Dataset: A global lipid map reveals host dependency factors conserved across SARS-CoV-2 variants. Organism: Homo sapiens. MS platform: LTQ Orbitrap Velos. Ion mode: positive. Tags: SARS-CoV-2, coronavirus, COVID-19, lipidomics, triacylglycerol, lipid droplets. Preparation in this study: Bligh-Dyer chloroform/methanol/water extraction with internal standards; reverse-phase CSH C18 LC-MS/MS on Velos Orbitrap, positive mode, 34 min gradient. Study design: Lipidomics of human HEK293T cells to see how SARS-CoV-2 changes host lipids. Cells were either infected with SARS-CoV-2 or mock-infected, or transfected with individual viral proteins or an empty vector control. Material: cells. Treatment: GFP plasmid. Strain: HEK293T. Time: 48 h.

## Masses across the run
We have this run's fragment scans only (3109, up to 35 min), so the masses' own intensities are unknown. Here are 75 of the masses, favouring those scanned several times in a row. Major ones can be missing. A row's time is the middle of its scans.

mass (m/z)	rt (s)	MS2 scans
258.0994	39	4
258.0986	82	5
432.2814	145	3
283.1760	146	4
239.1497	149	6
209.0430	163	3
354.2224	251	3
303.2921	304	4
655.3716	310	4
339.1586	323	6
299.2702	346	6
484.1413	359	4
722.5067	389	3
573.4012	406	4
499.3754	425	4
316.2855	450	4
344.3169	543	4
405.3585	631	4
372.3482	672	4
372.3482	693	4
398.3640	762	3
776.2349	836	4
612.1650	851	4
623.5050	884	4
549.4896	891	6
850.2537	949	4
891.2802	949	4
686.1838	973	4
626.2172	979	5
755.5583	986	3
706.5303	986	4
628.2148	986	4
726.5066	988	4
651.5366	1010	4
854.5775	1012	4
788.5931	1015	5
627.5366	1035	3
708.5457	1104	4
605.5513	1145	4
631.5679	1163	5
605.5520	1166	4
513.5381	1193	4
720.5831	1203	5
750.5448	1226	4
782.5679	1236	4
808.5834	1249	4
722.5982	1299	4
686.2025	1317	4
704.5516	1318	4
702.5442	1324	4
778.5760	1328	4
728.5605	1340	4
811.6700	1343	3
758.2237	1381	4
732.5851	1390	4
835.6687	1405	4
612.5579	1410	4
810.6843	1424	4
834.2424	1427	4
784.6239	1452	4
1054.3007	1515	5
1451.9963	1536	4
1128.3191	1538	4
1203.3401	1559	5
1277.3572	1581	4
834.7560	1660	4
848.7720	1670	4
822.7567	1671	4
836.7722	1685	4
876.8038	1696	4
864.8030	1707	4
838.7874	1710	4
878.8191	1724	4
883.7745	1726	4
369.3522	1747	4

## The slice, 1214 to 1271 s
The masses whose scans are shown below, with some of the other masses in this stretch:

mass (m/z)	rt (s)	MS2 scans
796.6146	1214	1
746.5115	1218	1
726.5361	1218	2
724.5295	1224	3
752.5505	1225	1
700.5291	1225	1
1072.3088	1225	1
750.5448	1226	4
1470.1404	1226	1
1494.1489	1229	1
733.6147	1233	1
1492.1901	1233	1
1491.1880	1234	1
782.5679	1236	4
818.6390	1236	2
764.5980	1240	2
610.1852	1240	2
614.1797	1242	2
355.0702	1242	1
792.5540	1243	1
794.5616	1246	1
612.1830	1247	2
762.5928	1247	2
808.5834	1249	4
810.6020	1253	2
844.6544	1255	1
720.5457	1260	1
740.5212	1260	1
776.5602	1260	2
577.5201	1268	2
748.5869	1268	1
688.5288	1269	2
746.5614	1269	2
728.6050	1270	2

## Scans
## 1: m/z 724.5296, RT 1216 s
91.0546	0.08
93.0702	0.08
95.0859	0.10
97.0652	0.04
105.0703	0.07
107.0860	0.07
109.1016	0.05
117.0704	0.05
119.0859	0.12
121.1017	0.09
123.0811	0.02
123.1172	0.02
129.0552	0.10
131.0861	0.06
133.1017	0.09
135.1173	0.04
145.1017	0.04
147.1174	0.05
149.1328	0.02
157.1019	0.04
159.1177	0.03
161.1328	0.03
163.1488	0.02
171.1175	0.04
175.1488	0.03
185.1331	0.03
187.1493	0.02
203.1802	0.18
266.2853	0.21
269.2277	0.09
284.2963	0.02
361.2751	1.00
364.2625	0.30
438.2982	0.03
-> The ion is C41H75NO7P+. (p = 1.00). Likely class: Glycerophospholipids.
Assigned peaks: 91.0546: C7H7+; 93.0702: C7H9+; 95.0859: C7H11+; 97.0652: C6H9O+; 105.0703: C8H9+; 107.0860: C8H11+; 109.1016: C8H13+; 117.0704: C9H9+; 119.0859: C9H11+; 121.1017: C9H13+; 129.0552: C6H9O3+; 131.0861: C10H11+; 133.1017: C10H13+; 147.1174: C11H15+; 171.1175: C13H15+; 203.1802: C15H23+; 266.2853: C18H36N+; 269.2277: C20H29+; 361.2751: C23H37O3+; 364.2625: C18H39NO4P+

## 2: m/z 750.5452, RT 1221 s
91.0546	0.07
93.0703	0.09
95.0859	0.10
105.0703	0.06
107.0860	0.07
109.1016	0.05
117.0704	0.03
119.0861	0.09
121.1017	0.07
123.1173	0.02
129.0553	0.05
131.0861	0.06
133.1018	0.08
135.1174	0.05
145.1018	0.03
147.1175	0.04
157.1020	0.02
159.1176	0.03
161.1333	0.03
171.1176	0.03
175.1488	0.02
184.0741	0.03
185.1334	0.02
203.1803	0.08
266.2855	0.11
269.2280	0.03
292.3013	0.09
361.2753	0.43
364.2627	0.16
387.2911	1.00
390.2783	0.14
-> The ion is C43H77NO7P+. (p = 1.00). Likely class: Glycerophospholipids.
Assigned peaks: 91.0546: C7H7+; 93.0703: C7H9+; 95.0859: C7H11+; 105.0703: C8H9+; 107.0860: C8H11+; 109.1016: C8H13+; 119.0861: C9H11+; 121.1017: C9H13+; 129.0553: C6H9O3+; 131.0861: C10H11+; 133.1018: C10H13+; 135.1174: C10H15+; 147.1175: C11H15+; 203.1803: C15H23+; 266.2855: C18H36N+; 292.3013: C20H38N+; 361.2753: C23H37O3+; 364.2627: C18H39NO4P+; 387.2911: C25H39O3+; 390.2783: C20H41NO4P+

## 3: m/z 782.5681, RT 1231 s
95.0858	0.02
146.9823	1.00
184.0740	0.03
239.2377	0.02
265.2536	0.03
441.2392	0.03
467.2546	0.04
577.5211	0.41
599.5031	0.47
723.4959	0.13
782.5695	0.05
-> [M+Na]+ of PC 34:1, C42H82NO8P. (p = 0.97).
Assigned peaks: 146.9823: C2H5NaO4P+; 577.5211: C37H69O4+; 723.4959: C39H73NaO8P+; 782.5695: C42H82NNaO8P+ precursor

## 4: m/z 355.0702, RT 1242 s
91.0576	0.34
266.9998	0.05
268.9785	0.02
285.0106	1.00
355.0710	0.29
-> Reads as siloxane background ion. This scan alone may not settle the call. (p = 0.93)

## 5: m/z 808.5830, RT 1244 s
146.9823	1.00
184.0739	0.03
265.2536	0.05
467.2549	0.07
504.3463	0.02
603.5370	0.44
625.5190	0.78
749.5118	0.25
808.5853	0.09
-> The ion is C44H84NNaO8P+. (p = 0.95). Likely class: Glycerophospholipids.
Assigned peaks: 146.9823: C2H5NaO4P+; 265.2536: C18H33O+; 467.2549: C23H41NaO6P+; 603.5370: C39H71O4+; 749.5118: C41H75NaO8P+; 808.5853: C44H84NNaO8P+ precursor

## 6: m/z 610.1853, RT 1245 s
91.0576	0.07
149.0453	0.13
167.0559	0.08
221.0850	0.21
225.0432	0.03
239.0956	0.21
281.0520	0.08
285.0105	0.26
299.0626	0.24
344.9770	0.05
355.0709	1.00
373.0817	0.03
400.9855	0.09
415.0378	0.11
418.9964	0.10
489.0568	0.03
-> Reads as siloxane background ion. (p = 0.95)

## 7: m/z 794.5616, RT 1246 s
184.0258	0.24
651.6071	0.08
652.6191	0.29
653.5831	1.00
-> Ion formula probably C45H79NO8P+. The selected precursor is its M+2 isotope peak.

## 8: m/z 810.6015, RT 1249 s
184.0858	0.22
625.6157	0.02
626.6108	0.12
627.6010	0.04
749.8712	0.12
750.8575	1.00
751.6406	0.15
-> Ion formula probably C46H85NO8P+. This scan alone may not settle the call. Much of the strong signal is not assigned to this ion.

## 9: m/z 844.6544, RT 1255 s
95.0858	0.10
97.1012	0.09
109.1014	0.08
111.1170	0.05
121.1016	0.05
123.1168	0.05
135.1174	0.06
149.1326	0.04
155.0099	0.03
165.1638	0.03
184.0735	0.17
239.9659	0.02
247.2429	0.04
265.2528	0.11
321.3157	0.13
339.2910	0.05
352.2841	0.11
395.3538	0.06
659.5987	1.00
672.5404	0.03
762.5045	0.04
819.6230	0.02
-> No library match. No confident formula. Fragments with one fitting formula: 135.1174 C10H15+, 121.1016 C9H13+, 109.1014 C8H13+, 97.1012 C7H13+, 95.0858 C7H11+.

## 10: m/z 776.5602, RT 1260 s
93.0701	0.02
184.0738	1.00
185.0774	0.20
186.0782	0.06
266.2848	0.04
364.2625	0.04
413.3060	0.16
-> The ion is C45H79NO7P+. (p = 0.95). Likely class: Glycerophospholipids.
Assigned peaks: 184.0738: C5H15NO4P+; 266.2848: C18H36N+; 413.3060: C27H41O3+

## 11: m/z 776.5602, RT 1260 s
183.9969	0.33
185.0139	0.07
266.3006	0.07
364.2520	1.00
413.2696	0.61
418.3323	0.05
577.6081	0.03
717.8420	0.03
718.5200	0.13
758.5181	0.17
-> Ion formula probably C45H79NO7P+.

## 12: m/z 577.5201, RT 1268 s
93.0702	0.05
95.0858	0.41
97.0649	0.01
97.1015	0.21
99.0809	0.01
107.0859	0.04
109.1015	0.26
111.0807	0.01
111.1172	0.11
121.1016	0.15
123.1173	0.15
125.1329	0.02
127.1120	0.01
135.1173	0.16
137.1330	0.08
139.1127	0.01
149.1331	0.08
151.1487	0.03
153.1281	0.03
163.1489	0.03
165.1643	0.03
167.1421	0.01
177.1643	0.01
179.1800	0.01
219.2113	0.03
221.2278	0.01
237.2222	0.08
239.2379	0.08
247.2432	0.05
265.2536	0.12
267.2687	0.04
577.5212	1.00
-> The ion is C37H69O4+. (p = 1.00).
Assigned peaks: 93.0702: C7H9+; 95.0858: C7H11+; 97.1015: C7H13+; 107.0859: C8H11+; 109.1015: C8H13+; 111.1172: C8H15+; 121.1016: C9H13+; 123.1173: C9H15+; 125.1329: C9H17+; 135.1173: C10H15+; 137.1330: C10H17+; 149.1331: C11H17+; 151.1487: C11H19+; 153.1281: C10H17O+; 163.1489: C12H19+; 165.1643: C12H21+; 219.2113: C16H27+; 237.2222: C16H29O+; 239.2379: C16H31O+; 247.2432: C18H31+; 265.2536: C18H33O+; 267.2687: C18H35O+; 577.5212: C37H69O4+ precursor

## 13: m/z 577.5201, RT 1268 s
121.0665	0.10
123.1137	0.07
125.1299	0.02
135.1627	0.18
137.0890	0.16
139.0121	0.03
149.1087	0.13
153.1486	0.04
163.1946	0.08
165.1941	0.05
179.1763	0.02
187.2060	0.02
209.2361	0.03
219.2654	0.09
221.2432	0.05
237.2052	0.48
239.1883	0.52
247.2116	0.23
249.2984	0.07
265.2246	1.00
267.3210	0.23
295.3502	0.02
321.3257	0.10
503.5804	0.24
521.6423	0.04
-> The ion is C37H69O4+. This scan alone may not settle the call. Much of the strong signal is not assigned to this ion.

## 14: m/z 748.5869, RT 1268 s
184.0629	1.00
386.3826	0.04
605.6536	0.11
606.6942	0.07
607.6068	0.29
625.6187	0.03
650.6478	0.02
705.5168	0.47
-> Ion formula probably C41H83NO8P+. This scan alone may not settle the call. Much of the strong signal is not assigned to this ion.

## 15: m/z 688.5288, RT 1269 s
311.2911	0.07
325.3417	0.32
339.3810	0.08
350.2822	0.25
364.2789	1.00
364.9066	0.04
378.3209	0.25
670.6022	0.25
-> Ion formula probably C38H75NO7P+.

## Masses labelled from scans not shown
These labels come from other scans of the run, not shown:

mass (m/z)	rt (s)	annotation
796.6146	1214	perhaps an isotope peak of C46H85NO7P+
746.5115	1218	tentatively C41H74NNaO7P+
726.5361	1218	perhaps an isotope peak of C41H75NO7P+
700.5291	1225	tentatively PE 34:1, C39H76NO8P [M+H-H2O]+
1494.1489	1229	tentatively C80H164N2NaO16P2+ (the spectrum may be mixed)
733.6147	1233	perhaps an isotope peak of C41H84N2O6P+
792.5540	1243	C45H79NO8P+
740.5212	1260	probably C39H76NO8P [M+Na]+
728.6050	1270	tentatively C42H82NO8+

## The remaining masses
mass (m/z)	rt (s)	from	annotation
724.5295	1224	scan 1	C41H75NO7P+
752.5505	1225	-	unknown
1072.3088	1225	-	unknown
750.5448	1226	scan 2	C43H77NO7P+
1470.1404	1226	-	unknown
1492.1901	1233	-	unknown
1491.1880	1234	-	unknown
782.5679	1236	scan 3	PC 34:1, C42H82NO8P [M+Na]+
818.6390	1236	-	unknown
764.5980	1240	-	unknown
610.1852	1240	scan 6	probably a siloxane background ion
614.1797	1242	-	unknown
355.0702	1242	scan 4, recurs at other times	probably a siloxane background ion (perhaps background, or a peak's tail)
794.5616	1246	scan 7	perhaps an isotope peak of C45H79NO8P+
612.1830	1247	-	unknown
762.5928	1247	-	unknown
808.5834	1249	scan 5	C44H84NNaO8P+
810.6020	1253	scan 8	tentatively C46H85NO8P+ (the spectrum may be mixed)
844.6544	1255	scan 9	unknown
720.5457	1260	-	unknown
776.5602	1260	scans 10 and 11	C45H79NO7P+
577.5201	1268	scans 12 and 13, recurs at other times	C37H69O4+ (perhaps background, or a peak's tail)
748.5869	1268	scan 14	tentatively C41H83NO8P+ (the spectrum may be mixed)
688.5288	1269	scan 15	tentatively C38H75NO7P+
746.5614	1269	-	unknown